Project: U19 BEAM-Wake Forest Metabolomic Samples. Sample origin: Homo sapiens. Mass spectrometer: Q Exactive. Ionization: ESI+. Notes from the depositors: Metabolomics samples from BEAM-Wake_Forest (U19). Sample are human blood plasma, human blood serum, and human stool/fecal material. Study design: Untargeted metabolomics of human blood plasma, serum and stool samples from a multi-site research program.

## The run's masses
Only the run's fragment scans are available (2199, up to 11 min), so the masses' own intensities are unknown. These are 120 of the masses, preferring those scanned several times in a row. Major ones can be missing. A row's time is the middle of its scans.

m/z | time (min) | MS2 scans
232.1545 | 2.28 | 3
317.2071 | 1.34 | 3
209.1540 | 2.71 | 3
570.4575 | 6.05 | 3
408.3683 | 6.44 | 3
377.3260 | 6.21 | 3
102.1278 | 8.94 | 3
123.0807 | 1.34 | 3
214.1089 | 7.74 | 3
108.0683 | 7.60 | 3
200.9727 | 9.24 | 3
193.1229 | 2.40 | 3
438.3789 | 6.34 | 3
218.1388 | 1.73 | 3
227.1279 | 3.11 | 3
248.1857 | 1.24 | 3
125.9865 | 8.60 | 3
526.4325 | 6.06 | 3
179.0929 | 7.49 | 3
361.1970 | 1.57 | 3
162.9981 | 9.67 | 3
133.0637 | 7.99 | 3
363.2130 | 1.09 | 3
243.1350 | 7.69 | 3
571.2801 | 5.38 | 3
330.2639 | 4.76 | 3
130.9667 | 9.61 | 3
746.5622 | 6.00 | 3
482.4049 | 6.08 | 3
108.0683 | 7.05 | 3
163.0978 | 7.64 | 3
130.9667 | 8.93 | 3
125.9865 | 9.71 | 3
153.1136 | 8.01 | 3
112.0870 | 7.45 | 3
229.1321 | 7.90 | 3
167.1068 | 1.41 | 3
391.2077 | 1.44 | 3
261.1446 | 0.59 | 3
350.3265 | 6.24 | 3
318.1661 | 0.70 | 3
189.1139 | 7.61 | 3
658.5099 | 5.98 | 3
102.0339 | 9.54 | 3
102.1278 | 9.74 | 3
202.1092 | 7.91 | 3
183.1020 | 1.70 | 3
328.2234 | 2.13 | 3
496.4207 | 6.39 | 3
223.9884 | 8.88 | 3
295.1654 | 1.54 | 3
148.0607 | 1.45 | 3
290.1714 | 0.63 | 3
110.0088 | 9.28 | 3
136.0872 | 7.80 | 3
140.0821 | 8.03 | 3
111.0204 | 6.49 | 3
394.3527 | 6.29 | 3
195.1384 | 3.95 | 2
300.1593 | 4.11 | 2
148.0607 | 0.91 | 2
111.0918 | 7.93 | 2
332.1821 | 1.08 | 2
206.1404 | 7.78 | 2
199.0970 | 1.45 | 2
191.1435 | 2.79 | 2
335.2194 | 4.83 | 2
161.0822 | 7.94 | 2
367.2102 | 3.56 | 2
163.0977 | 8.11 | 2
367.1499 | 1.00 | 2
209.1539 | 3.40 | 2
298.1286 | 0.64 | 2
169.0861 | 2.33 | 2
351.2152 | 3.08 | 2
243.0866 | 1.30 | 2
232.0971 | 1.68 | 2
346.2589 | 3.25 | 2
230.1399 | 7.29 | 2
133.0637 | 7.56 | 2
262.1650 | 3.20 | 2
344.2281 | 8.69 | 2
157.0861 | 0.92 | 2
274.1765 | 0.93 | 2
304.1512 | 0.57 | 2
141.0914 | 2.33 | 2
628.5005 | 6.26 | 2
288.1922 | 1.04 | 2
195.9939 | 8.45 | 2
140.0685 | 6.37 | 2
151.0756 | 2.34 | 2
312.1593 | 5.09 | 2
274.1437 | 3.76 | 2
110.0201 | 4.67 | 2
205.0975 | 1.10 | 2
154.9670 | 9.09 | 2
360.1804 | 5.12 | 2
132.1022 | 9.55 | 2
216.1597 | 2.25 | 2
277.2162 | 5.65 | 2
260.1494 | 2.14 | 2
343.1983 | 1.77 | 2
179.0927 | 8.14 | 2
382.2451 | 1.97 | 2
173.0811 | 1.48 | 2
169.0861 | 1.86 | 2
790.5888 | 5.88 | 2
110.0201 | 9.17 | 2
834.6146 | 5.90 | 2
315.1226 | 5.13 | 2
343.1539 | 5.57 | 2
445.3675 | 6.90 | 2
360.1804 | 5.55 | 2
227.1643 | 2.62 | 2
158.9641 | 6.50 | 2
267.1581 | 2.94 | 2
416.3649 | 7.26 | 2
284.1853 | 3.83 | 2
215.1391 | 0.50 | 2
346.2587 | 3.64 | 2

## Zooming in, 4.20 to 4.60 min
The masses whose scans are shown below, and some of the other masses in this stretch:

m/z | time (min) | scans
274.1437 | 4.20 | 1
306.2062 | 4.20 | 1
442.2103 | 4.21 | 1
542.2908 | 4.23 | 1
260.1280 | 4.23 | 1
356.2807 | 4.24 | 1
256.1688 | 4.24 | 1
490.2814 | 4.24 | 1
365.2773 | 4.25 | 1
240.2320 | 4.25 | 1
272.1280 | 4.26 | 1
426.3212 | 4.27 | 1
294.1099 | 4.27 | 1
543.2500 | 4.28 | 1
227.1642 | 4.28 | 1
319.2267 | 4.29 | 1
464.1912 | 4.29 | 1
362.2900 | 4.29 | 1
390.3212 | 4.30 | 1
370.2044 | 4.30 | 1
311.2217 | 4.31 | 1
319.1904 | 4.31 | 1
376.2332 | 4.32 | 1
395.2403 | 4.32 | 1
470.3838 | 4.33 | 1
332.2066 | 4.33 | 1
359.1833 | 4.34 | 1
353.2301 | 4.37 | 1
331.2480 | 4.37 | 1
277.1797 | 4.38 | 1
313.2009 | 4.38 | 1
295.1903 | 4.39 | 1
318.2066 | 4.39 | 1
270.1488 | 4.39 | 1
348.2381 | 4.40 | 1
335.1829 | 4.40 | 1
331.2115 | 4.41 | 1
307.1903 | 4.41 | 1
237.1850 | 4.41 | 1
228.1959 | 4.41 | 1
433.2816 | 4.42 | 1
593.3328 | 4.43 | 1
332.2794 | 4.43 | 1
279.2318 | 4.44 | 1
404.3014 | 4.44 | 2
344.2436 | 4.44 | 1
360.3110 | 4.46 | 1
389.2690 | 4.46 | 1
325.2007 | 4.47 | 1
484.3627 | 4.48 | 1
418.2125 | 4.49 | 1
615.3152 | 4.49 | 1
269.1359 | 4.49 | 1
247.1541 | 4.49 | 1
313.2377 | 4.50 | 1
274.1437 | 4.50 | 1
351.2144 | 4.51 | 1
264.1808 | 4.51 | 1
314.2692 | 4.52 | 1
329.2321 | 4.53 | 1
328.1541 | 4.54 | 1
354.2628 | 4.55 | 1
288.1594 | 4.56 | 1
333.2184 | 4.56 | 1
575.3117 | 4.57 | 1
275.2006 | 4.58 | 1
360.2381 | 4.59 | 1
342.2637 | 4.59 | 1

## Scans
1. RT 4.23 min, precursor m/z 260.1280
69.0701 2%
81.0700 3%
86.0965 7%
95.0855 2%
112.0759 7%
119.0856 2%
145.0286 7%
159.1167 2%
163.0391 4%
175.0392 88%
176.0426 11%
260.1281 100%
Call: [M+H]+ of C15H17NO3. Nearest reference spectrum Ilepcimide, O=C(C=Cc1ccc2c(c1)OCO2)N1CCCCC1; the fit is partial, so an isomer is as likely. (Phenylpropanoids and polyketides / Cinnamic acids and derivatives).
Assigned peaks:
- m/z 69.0701 C5H9+
- m/z 86.0965 C5H12N+
- m/z 112.0759 C6H10NO+
- m/z 145.0286 C9H5O2+
- m/z 163.0391 C9H7O3+ (loss of C6H11N)
- m/z 175.0392 C10H7O3+ (loss of C5H11N)
- m/z 260.1281 C15H18NO3+ (precursor)

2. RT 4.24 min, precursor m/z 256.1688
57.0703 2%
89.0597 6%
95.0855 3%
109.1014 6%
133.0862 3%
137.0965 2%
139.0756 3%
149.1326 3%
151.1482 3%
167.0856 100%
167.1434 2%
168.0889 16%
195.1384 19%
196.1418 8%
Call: The ion is C17H22NO+. Likely class: Benzene and substituted derivatives.
Possible structures for C17H18O [M+NH4]+ (probability):
- 3-methyl-4,4-diphenylbutan-2-one, CC(=O)C(C)C(c1ccccc1)c1ccccc1: 0.11
- 1,1-diphenylpentan-3-one, CCC(=O)CC(c1ccccc1)c1ccccc1: 0.09
- not listed: 0.80
Assigned peaks:
- m/z 109.1014 C8H13+
- m/z 167.0856 C13H11+ (loss of C4H11NO)

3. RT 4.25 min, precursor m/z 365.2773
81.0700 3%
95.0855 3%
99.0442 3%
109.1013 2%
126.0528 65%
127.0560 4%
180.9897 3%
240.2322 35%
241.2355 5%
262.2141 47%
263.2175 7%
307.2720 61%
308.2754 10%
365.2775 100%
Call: [M+Na]+ of C19H38N2O3: Lauramidopropyl betaine, CCCCCCCCCCCC(=O)NCCC[N+](C)(C)CC(=O)[O-], or an isomer much like it. Likely class: Carboxylic acids and derivatives.
Assigned peaks:
- m/z 95.0855 C7H11+
- m/z 99.0442 C5H7O2+
- m/z 126.0528 C4H9NNaO2+
- m/z 240.2322 C15H30NO+
- m/z 262.2141 C15H29NNaO+
- m/z 307.2720 C17H36N2NaO+ (loss of C2H2O2)
- m/z 365.2775 C19H38N2NaO3+ (precursor)

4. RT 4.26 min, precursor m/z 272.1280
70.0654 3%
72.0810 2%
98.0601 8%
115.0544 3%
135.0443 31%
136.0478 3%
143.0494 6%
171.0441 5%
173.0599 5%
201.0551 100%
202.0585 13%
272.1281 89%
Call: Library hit: Piperyline; C16H17NO3; [M+H]+; O=C(C=CC=Cc1ccc2c(c1)OCO2)N1CCCC1.
Assigned peaks:
- m/z 98.0601 C5H8NO+ from *C(=O)N1CCCC1
- m/z 115.0544 C9H7+
- m/z 135.0443 C8H7O2+
- m/z 143.0494 C10H7O+
- m/z 171.0441 C11H7O2+
- m/z 173.0599 C11H9O2+ from *C=CC=Cc1ccc2c(c1)OCO2
- m/z 201.0551 C12H9O3+ from *C(=O)C=CC=Cc1ccc2c(c1)OCO2
- m/z 272.1281 C16H18NO3+ (precursor)

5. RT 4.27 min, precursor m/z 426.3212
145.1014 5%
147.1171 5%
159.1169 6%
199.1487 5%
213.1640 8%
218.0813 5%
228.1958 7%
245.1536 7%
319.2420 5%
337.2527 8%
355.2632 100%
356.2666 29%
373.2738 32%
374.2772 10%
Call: Level 2: cholic acid | C24H40O5 | [M+NH4]+ | CC(CCC(=O)O)C1CCC2C3C(O)CC4CC(O)CCC4(C)C3CC(O)C12C.
Assigned peaks:
- m/z 145.1014 C11H13+
- m/z 147.1171 C11H15+
- m/z 159.1169 C12H15+
- m/z 199.1487 C15H19+
- m/z 213.1640 C16H21+
- m/z 337.2527 C24H33O+
- m/z 355.2632 C24H35O2+
- m/z 373.2738 C24H37O3+ (loss of 2 H2O + NH3)

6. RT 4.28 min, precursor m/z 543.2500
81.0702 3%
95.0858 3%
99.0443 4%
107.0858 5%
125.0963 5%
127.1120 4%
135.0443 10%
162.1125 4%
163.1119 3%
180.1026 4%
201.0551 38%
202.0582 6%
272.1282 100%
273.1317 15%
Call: Elutes with scan 4, and together they fit one molecule, C16H17NO3, as [M+H]+ there and [2M+H]+ here. The ion is then C32H35N2O6+.
Assigned peaks:
- m/z 107.0858 C8H11+
- m/z 125.0963 C8H13O+
- m/z 135.0443 C8H7O2+
- m/z 162.1125 C7H16NO3+
- m/z 201.0551 C12H9O3+
- m/z 272.1282 C16H18NO3+

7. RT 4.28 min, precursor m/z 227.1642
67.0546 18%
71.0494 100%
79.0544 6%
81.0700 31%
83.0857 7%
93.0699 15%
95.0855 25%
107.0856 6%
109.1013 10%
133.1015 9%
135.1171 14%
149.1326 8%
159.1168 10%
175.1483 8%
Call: The ion is C13H23O3+. Likely class: Fatty Acyls.
Assigned peaks:
- m/z 67.0546 C5H7+
- m/z 71.0494 C4H7O+
- m/z 79.0544 C6H7+
- m/z 81.0700 C6H9+
- m/z 83.0857 C6H11+
- m/z 93.0699 C7H9+
- m/z 95.0855 C7H11+
- m/z 107.0856 C8H11+
- m/z 109.1013 C8H13+
- m/z 133.1015 C10H13+
- m/z 135.1171 C10H15+ (loss of C3H8O3)
- m/z 149.1326 C11H17+ (loss of C2H6O3)
- m/z 159.1168 C12H15+

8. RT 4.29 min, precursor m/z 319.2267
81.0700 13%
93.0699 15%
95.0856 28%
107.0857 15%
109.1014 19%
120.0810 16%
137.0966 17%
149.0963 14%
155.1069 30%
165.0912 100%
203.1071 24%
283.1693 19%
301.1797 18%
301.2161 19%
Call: Formula only (level 4): ion C20H31O3+; adduct uncertain.
Assigned peaks:
- m/z 81.0700 C6H9+
- m/z 93.0699 C7H9+
- m/z 95.0856 C7H11+
- m/z 107.0857 C8H11+
- m/z 109.1014 C8H13+
- m/z 137.0966 C9H13O+
- m/z 149.0963 C10H13O+
- m/z 155.1069 C9H15O2+
- m/z 165.0912 C10H13O2+
- m/z 203.1071 C13H15O2+
- m/z 301.2161 C20H29O2+ (loss of H2O)

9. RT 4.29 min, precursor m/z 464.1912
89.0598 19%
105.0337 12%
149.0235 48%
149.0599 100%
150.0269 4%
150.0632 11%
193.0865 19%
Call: Ion C23H30NO9+, likely [M+NH4]+ of C23H26O9; structure open. Likely class: Benzene and substituted derivatives.
Possible structures for C23H26O9 [M+NH4]+ (probability):
- O=C(OCCOCCOC(=O)c1ccccc1C(=O)OCCOCCO)c1ccccc1 (in silico): 0.23
- not listed: 0.77
Assigned peaks:
- m/z 89.0598 C4H9O2+
- m/z 105.0337 C7H5O+
- m/z 149.0235 C8H5O3+
- m/z 149.0599 C9H9O2+
- m/z 193.0865 C11H13O3+

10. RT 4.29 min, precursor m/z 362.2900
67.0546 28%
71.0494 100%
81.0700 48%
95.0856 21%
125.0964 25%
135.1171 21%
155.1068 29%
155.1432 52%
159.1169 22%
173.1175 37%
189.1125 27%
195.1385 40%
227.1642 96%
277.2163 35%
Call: Tentatively the lipid FA 19:1;O3 (C19H36O5, [M+NH4]+).
Assigned peaks:
- m/z 67.0546 C5H7+
- m/z 71.0494 C4H7O+
- m/z 81.0700 C6H9+
- m/z 95.0856 C7H11+
- m/z 125.0964 C8H13O+
- m/z 135.1171 C10H15+
- m/z 155.1068 C9H15O2+
- m/z 155.1432 C10H19O+
- m/z 159.1169 C12H15+
- m/z 173.1175 C9H17O3+
- m/z 189.1125 C9H17O4+
- m/z 195.1385 C12H19O2+
- m/z 277.2163 C18H29O2+

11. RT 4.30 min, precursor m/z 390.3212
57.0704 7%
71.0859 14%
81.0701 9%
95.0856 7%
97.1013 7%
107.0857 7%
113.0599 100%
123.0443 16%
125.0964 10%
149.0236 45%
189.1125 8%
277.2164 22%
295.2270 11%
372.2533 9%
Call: Tentative composition C21H44NO5+.
Assigned peaks:
- m/z 57.0704 C4H9+
- m/z 71.0859 C5H11+
- m/z 81.0701 C6H9+
- m/z 95.0856 C7H11+
- m/z 97.1013 C7H13+
- m/z 107.0857 C8H11+
- m/z 113.0599 C6H9O2+
- m/z 123.0443 C7H7O2+
- m/z 125.0964 C8H13O+
- m/z 189.1125 C9H17O4+
- m/z 277.2164 C18H29O2+
- m/z 295.2270 C18H31O3+

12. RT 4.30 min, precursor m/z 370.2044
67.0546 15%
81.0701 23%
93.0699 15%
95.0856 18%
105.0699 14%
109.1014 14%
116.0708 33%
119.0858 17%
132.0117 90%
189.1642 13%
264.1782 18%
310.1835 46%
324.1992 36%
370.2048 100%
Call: Ion C19H32NO4S+, likely [M+H]+ of C19H31NO4S; structure open. Likely class: Carboxylic acids and derivatives.
Assigned peaks:
- m/z 67.0546 C5H7+
- m/z 81.0701 C6H9+
- m/z 93.0699 C7H9+
- m/z 95.0856 C7H11+
- m/z 105.0699 C8H9+
- m/z 109.1014 C8H13+
- m/z 116.0708 C5H10NO2+
- m/z 119.0858 C9H11+
- m/z 132.0117 C4H6NO2S+
- m/z 189.1642 C14H21+
- m/z 264.1782 C16H26NS+
- m/z 310.1835 C17H28NO2S+ (loss of C2H4O2)
- m/z 324.1992 C18H30NO2S+ (loss of CH2O2)
- m/z 370.2048 C19H32NO4S+ (precursor)

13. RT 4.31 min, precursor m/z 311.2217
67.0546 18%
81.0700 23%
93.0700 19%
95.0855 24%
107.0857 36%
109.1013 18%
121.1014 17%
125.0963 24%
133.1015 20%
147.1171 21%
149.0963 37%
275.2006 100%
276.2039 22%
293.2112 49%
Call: The ion is C18H31O4+.
Assigned peaks:
- m/z 67.0546 C5H7+
- m/z 81.0700 C6H9+
- m/z 93.0700 C7H9+
- m/z 95.0855 C7H11+
- m/z 107.0857 C8H11+
- m/z 109.1013 C8H13+
- m/z 121.1014 C9H13+
- m/z 125.0963 C8H13O+
- m/z 133.1015 C10H13+
- m/z 147.1171 C11H15+
- m/z 149.0963 C10H13O+
- m/z 275.2006 C18H27O2+ (loss of 2 H2O)
- m/z 293.2112 C18H29O3+ (loss of H2O)

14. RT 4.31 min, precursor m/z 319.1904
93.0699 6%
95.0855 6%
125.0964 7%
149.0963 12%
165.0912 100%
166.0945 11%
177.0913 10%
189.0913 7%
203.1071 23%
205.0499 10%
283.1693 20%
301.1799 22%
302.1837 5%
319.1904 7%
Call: The ion is C19H27O4+.
Assigned peaks:
- m/z 93.0699 C7H9+
- m/z 95.0855 C7H11+
- m/z 125.0964 C8H13O+
- m/z 149.0963 C10H13O+
- m/z 165.0912 C10H13O2+
- m/z 177.0913 C11H13O2+
- m/z 189.0913 C12H13O2+
- m/z 203.1071 C13H15O2+
- m/z 205.0499 C11H9O4+
- m/z 283.1693 C19H23O2+ (loss of 2 H2O)
- m/z 301.1799 C19H25O3+ (loss of H2O)
- m/z 319.1904 C19H27O4+ (precursor)

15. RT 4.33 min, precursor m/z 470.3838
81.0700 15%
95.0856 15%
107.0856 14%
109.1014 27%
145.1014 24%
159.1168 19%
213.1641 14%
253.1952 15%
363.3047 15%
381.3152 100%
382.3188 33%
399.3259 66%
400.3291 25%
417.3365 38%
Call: Ion C27H52NO5+, likely [M+NH4]+ of C27H48O5; structure open. Likely class: Steroids and steroid derivatives.
Possible structures for C27H48O5 [M+NH4]+ (probability):
- 5beta-Bufol, CC(CCCC(C)(O)CO)C1CCC2C3C(O)CC4CC(O)CCC4(C)C3CC(O)C12C: 0.14
- 5b-Cholestane-3a,7a,12a,24,25-pentol, CC(CCC(O)C(C)(C)O)C1CCC2C3C(O)CC4CC(O)CCC4(C)C3CC(O)C12C: 0.08
- 5b-Cholestane-3a,7a,12a,23R,25-pentol, CC(CC(O)CC(C)(C)O)C1CCC2C3C(O)CC4CC(O)CCC4(C)C3CC(O)C12C: 0.05
- 5beta-cholestane-3alpha,7alpha,12alpha,24,26-pentol, CC(CO)C(O)CCC(C)C1CCC2C3C(O)CC4CC(O)CCC4(C)C3CC(O)C12C: 0.04
- not listed: 0.69
Assigned peaks:
- m/z 81.0700 C6H9+
- m/z 95.0856 C7H11+
- m/z 107.0856 C8H11+
- m/z 109.1014 C8H13+
- m/z 145.1014 C11H13+
- m/z 159.1168 C12H15+
- m/z 213.1641 C16H21+
- m/z 253.1952 C19H25+
- m/z 381.3152 C27H41O+
- m/z 399.3259 C27H43O2+
- m/z 417.3365 C27H45O3+ (loss of 2 H2O + NH3)

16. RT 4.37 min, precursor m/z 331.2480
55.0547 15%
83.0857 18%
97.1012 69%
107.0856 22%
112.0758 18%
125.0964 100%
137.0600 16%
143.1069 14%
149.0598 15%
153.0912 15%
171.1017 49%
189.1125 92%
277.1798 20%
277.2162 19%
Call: Ion C18H35O5+, likely [M+H]+ of C18H34O5; structure open.
Assigned peaks:
- m/z 55.0547 C4H7+
- m/z 83.0857 C6H11+
- m/z 97.1012 C7H13+
- m/z 107.0856 C8H11+
- m/z 125.0964 C8H13O+
- m/z 137.0600 C8H9O2+
- m/z 143.1069 C8H15O2+
- m/z 149.0598 C9H9O2+
- m/z 153.0912 C9H13O2+
- m/z 171.1017 C9H15O3+
- m/z 189.1125 C9H17O4+
- m/z 277.2162 C18H29O2+ (loss of 3 H2O)

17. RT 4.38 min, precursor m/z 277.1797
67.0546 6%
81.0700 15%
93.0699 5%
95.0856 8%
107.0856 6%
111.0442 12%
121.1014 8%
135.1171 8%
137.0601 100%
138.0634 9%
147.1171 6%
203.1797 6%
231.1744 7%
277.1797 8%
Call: The ion is C17H25O3+. Possibly formed in the source.
Assigned peaks:
- m/z 67.0546 C5H7+
- m/z 81.0700 C6H9+
- m/z 93.0699 C7H9+
- m/z 95.0856 C7H11+
- m/z 107.0856 C8H11+
- m/z 111.0442 C6H7O2+
- m/z 121.1014 C9H13+
- m/z 135.1171 C10H15+
- m/z 137.0601 C8H9O2+
- m/z 147.1171 C11H15+
- m/z 203.1797 C15H23+ (loss of C2H2O3)
- m/z 231.1744 C16H23O+ (loss of CH2O2)
- m/z 277.1797 C17H25O3+ (precursor)

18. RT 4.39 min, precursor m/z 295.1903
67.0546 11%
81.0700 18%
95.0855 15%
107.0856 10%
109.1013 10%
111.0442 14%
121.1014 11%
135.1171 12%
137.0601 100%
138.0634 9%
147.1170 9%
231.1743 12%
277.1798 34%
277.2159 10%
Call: The ion is C17H27O4+. Possibly formed in the source.
Assigned peaks:
- m/z 67.0546 C5H7+
- m/z 81.0700 C6H9+
- m/z 95.0855 C7H11+
- m/z 107.0856 C8H11+
- m/z 109.1013 C8H13+
- m/z 111.0442 C6H7O2+
- m/z 121.1014 C9H13+
- m/z 135.1171 C10H15+
- m/z 137.0601 C8H9O2+
- m/z 147.1170 C11H15+
- m/z 231.1743 C16H23O+ (loss of CH2O2 + H2O)
- m/z 277.1798 C17H25O3+ (loss of H2O)

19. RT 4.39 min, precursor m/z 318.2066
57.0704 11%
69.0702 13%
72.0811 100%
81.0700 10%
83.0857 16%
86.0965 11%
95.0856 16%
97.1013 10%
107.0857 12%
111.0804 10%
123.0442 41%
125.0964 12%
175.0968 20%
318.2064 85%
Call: The ion is best explained as C19H28NO3+.
Assigned peaks:
- m/z 57.0704 C4H9+
- m/z 69.0702 C5H9+
- m/z 72.0811 C4H10N+
- m/z 81.0700 C6H9+
- m/z 83.0857 C6H11+
- m/z 86.0965 C5H12N+
- m/z 95.0856 C7H11+
- m/z 97.1013 C7H13+
- m/z 107.0857 C8H11+
- m/z 111.0804 C7H11O+
- m/z 123.0442 C7H7O2+
- m/z 125.0964 C8H13O+
- m/z 318.2064 C19H28NO3+ (precursor)

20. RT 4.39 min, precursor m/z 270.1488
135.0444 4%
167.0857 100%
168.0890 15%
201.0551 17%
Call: The ion is C17H20NO2+.
Possible structures for C17H16O2 [M+NH4]+ (probability):
- benzhydryl 2-methylprop-2-enoate, C=C(C)C(=O)OC(c1ccccc1)c1ccccc1: 0.17
- benzhydryl cyclopropanecarboxylate, O=C(OC(c1ccccc1)c1ccccc1)C1CC1: 0.05
- (4-phenylphenyl)methyl 2-methylprop-2-enoate, C=C(C)C(=O)OCc1ccc(-c2ccccc2)cc1: 0.05
- benzhydryl (Z)-but-2-enoate, CC=CC(=O)OC(c1ccccc1)c1ccccc1: 0.05
- (4-phenylphenyl)methyl but-2-enoate, CC=CC(=O)OCc1ccc(-c2ccccc2)cc1: 0.04
- not listed: 0.64
Assigned peaks:
- m/z 135.0444 C8H7O2+
- m/z 167.0857 C13H11+

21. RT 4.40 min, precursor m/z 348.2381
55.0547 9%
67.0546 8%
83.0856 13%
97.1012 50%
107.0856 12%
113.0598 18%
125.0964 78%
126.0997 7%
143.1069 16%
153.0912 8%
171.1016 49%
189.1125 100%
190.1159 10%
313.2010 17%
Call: Ion C17H34NO6+, likely [M+NH4]+ of C17H30O6; structure open. Likely class: Fatty Acyls.
Assigned peaks:
- m/z 55.0547 C4H7+
- m/z 67.0546 C5H7+
- m/z 83.0856 C6H11+
- m/z 97.1012 C7H13+
- m/z 107.0856 C8H11+
- m/z 113.0598 C6H9O2+
- m/z 125.0964 C8H13O+
- m/z 143.1069 C8H15O2+
- m/z 153.0912 C9H13O2+
- m/z 171.1016 C9H15O3+
- m/z 189.1125 C9H17O4+
- m/z 313.2010 C17H29O5+ (loss of H2O + NH3)

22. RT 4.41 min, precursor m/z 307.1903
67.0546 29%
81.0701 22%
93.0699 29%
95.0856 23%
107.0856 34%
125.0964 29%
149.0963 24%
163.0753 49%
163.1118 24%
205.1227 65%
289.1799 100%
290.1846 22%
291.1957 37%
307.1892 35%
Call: The ion is C18H27O4+.
Assigned peaks:
- m/z 67.0546 C5H7+
- m/z 81.0701 C6H9+
- m/z 93.0699 C7H9+
- m/z 95.0856 C7H11+
- m/z 107.0856 C8H11+
- m/z 125.0964 C8H13O+
- m/z 149.0963 C10H13O+
- m/z 163.0753 C10H11O2+
- m/z 163.1118 C11H15O+
- m/z 205.1227 C13H17O2+
- m/z 289.1799 C18H25O3+ (loss of H2O)
- m/z 307.1892 C18H27O4+ (precursor)

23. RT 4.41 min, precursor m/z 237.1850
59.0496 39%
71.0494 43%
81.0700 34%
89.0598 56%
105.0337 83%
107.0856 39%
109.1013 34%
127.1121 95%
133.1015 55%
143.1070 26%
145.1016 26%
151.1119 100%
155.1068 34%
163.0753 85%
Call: Ion C15H25O2+, likely [M+H]+ of C15H24O2; structure open.
Assigned peaks:
- m/z 59.0496 C3H7O+
- m/z 71.0494 C4H7O+
- m/z 81.0700 C6H9+
- m/z 105.0337 C7H5O+
- m/z 107.0856 C8H11+
- m/z 109.1013 C8H13+
- m/z 127.1121 C8H15O+
- m/z 133.1015 C10H13+
- m/z 143.1070 C8H15O2+ (loss of C7H10)
- m/z 151.1119 C10H15O+ (loss of C5H10O)
- m/z 155.1068 C9H15O2+ (loss of C6H10)

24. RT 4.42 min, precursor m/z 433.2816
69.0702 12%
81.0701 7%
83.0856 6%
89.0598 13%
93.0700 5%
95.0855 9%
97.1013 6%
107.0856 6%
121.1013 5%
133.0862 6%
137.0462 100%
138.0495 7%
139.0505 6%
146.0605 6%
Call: Tentative composition C23H37N4O4+.
Assigned peaks:
- m/z 69.0702 C5H9+
- m/z 81.0701 C6H9+
- m/z 83.0856 C6H11+
- m/z 93.0700 C7H9+
- m/z 95.0855 C7H11+
- m/z 97.1013 C7H13+
- m/z 107.0856 C8H11+
- m/z 121.1013 C9H13+
- m/z 137.0462 C5H5N4O+
- m/z 146.0605 C9H8NO+

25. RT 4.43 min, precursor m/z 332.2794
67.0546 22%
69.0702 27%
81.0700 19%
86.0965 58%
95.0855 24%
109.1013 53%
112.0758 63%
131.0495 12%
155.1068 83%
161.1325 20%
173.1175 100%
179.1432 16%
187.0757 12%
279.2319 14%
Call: The ion is C18H38NO4+. Likely class: Fatty Acyls.
Assigned peaks:
- m/z 67.0546 C5H7+
- m/z 69.0702 C5H9+
- m/z 81.0700 C6H9+
- m/z 95.0855 C7H11+
- m/z 109.1013 C8H13+
- m/z 155.1068 C9H15O2+
- m/z 161.1325 C12H17+
- m/z 173.1175 C9H17O3+
- m/z 179.1432 C12H19O+
- m/z 279.2319 C18H31O2+ (loss of 2 H2O + NH3)

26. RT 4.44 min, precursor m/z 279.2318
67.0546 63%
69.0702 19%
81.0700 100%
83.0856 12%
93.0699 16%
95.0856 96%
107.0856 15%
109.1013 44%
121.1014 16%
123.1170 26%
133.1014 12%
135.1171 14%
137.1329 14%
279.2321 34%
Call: The ion is C18H31O2+. Likely class: Fatty Acyls.
Assigned peaks:
- m/z 67.0546 C5H7+
- m/z 69.0702 C5H9+
- m/z 81.0700 C6H9+
- m/z 83.0856 C6H11+
- m/z 93.0699 C7H9+
- m/z 95.0856 C7H11+
- m/z 107.0856 C8H11+
- m/z 109.1013 C8H13+
- m/z 121.1014 C9H13+
- m/z 123.1170 C9H15+
- m/z 133.1014 C10H13+
- m/z 135.1171 C10H15+
- m/z 137.1329 C10H17+
- m/z 279.2321 C18H31O2+ (precursor)

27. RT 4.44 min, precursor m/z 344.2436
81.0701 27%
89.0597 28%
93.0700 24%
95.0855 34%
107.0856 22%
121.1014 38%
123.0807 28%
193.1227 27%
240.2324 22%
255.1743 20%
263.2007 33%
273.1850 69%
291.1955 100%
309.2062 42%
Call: The ion is C18H34NO5+.
Assigned peaks:
- m/z 81.0701 C6H9+
- m/z 93.0700 C7H9+
- m/z 95.0855 C7H11+
- m/z 107.0856 C8H11+
- m/z 121.1014 C9H13+
- m/z 123.0807 C8H11O+
- m/z 240.2324 C15H30NO+
- m/z 255.1743 C18H23O+
- m/z 263.2007 C17H27O2+
- m/z 273.1850 C18H25O2+
- m/z 291.1955 C18H27O3+ (loss of 2 H2O + NH3)
- m/z 309.2062 C18H29O4+ (loss of H2O + NH3)

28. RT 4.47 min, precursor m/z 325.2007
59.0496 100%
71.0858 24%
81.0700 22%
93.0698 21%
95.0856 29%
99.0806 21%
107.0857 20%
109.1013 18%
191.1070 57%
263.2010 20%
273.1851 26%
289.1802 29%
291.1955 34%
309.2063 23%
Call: The ion is C18H29O5+.
Assigned peaks:
- m/z 59.0496 C3H7O+
- m/z 71.0858 C5H11+
- m/z 81.0700 C6H9+
- m/z 93.0698 C7H9+
- m/z 95.0856 C7H11+
- m/z 99.0806 C6H11O+
- m/z 107.0857 C8H11+
- m/z 109.1013 C8H13+
- m/z 191.1070 C12H15O2+
- m/z 263.2010 C17H27O2+ (loss of CH2O3)
- m/z 289.1802 C18H25O3+ (loss of 2 H2O)

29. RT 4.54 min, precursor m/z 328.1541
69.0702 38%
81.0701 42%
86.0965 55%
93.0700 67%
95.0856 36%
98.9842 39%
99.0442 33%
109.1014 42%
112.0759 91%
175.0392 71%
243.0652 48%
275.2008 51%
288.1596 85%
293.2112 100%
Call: By mass alone: 112.0759 C6H10NO+, 109.1014 C8H13+, 99.0442 C5H7O2+, 95.0856 C7H11+, 93.0700 C7H9+, 86.0965 C5H12N+, 81.0701 C6H9+, 69.0702 C5H9+. Commonly read as 86.0965 (leucine or isoleucine immonium), though other structures fit.

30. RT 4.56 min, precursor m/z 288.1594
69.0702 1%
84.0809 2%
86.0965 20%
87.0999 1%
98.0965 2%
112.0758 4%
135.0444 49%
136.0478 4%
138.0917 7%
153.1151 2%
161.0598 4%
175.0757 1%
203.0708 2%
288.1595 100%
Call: [M+H]+ of Piperanine (C17H21NO3); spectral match. O=C(C=CCCc1ccc2c(c1)OCO2)N1CCCCC1. Compound class: Organoheterocyclic compounds / Benzodioxoles.
Assigned peaks:
- m/z 69.0702 C5H9+
- m/z 84.0809 C5H10N+ tetrahydropyridinium (piperidine type)
- m/z 86.0965 C5H12N+ from *N1CCCCC1
- m/z 98.0965 C6H12N+
- m/z 112.0758 C6H10NO+ from *C(=O)N1CCCCC1
- m/z 135.0444 C8H7O2+ methylenedioxybenzyl or methoxybenzoyl
- m/z 138.0917 C8H12NO+ from *C=CC(=O)N1CCCCC1
- m/z 161.0598 C10H9O2+
- m/z 175.0757 C11H11O2+ from *C=CCCc1ccc2c(c1)OCO2
- m/z 203.0708 C12H11O3+ from *C(=O)C=CCCc1ccc2c(c1)OCO2
- m/z 288.1595 C17H22NO3+ (precursor)

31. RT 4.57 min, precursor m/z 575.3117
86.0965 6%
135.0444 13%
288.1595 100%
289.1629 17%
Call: Comes out with scan 30, and together they fit one molecule, C17H21NO3, as [M+H]+ there and [2M+H]+ here. So this ion is probably C34H43N2O6+.
Assigned peaks:
- m/z 86.0965 C5H12N+
- m/z 135.0444 C8H7O2+
- m/z 288.1595 C17H22NO3+

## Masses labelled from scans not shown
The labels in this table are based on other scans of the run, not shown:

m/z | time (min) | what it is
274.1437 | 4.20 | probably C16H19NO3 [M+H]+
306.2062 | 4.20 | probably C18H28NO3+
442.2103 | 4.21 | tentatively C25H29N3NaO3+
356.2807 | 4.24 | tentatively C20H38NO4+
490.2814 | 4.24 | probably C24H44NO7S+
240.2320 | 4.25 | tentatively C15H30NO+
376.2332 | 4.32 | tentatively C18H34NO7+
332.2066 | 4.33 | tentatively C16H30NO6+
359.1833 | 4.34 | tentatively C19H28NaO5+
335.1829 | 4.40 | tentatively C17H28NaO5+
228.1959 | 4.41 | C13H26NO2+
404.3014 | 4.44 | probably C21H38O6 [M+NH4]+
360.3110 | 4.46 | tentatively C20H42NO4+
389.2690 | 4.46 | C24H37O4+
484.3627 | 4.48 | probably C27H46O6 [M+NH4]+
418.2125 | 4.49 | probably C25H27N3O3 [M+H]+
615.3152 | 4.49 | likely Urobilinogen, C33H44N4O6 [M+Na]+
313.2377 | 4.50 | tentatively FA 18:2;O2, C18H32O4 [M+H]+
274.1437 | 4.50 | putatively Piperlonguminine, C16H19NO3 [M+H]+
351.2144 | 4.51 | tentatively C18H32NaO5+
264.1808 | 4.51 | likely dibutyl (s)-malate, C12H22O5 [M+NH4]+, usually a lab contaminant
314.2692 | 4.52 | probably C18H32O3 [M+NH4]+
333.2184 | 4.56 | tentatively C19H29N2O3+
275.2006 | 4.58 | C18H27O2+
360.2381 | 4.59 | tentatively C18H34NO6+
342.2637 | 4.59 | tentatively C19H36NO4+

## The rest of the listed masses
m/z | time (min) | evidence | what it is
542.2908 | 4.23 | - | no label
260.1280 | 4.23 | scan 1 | tentatively Ilepcimide or an isomer, C15H17NO3 [M+H]+
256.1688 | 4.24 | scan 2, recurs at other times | C17H22NO+ (perhaps background, or a peak's tail)
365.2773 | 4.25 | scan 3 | Lauramidopropyl betaine or an isomer, C19H38N2O3 [M+Na]+, usually a lab contaminant
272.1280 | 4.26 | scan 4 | putatively Piperyline, C16H17NO3 [M+H]+
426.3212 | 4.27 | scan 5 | putatively cholic acid, C24H40O5 [M+NH4]+
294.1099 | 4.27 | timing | probably [M+Na]+ of the molecule that gives 272.1280 (putatively Piperyline)
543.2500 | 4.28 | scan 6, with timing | probably [2M+H]+ of the molecule that gives 272.1280 (putatively Piperyline)
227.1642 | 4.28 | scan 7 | C13H23O3+
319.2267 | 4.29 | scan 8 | C20H31O3+
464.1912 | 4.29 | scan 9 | probably C23H26O9 [M+NH4]+
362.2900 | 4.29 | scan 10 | tentatively FA 19:1;O3, C19H36O5 [M+NH4]+
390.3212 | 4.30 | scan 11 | tentatively C21H44NO5+
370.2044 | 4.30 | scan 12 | probably C19H31NO4S [M+H]+
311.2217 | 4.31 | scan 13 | C18H31O4+
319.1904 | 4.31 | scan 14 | C19H27O4+
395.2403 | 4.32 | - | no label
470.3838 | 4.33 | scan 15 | probably C27H48O5 [M+NH4]+
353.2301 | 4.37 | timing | probably [M+Na]+ of the molecule that gives 331.2480 (C18H34O5)
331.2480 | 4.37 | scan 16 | probably C18H34O5 [M+H]+
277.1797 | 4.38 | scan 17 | C17H25O3+
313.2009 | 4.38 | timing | probably [M+H-H2O]+ of the molecule that gives 348.2381 (C17H30O6)
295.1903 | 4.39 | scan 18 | C17H27O4+
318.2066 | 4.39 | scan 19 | C19H28NO3+
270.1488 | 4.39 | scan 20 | C17H20NO2+
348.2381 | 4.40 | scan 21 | probably C17H30O6 [M+NH4]+
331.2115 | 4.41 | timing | probably [M+H]+ of the molecule that gives 348.2381 (C17H30O6)
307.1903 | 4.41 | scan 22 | C18H27O4+
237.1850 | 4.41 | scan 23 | probably C15H24O2 [M+H]+
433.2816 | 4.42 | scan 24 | tentatively C23H37N4O4+
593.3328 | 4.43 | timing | probably [M+H]+ of the molecule that gives 615.3152 (likely Urobilinogen)
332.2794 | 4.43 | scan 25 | C18H38NO4+
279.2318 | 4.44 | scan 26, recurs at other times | C18H31O2+ (perhaps background, or a peak's tail)
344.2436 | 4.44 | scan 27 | C18H34NO5+
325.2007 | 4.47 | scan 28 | C18H29O5+
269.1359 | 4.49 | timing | probably [M+Na]+ of the molecule that gives 264.1808 (likely dibutyl (s)-malate), usually a lab contaminant
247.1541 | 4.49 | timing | probably [M+H]+ of the molecule that gives 264.1808 (likely dibutyl (s)-malate), usually a lab contaminant
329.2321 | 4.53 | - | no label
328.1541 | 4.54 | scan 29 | no label
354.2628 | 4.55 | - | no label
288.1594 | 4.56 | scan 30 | putatively Piperanine, C17H21NO3 [M+H]+
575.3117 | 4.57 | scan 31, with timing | probably [2M+H]+ of the molecule that gives 288.1594 (putatively Piperanine)

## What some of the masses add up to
- At 4.26 min, 3 masses probably come from one molecule, putatively Piperyline (C16H17NO3): 272.1280 [M+H]+, 294.1099 [M+Na]+ and 543.2500 [2M+H]+.
- At 4.37 min, 2 masses probably come from one molecule, C18H34O5: 331.2480 [M+H]+ and 353.2301 [M+Na]+.
- At 4.40 min, 3 masses probably come from one molecule, C17H30O6: 348.2381 [M+NH4]+, 331.2115 [M+H]+ and 313.2009 [M+H-H2O]+.
- At 4.49 min, 2 masses probably come from one molecule, likely Urobilinogen (C33H44N4O6): 615.3152 [M+Na]+ and 593.3328 [M+H]+.
- At 4.51 min, 3 masses probably come from one molecule, likely dibutyl (s)-malate (C12H22O5), usually a lab contaminant: 264.1808 [M+NH4]+, 247.1541 [M+H]+ and 269.1359 [M+Na]+.
- At 4.56 min, 2 masses probably come from one molecule, putatively Piperanine (C17H21NO3): 288.1594 [M+H]+ and 575.3117 [2M+H]+.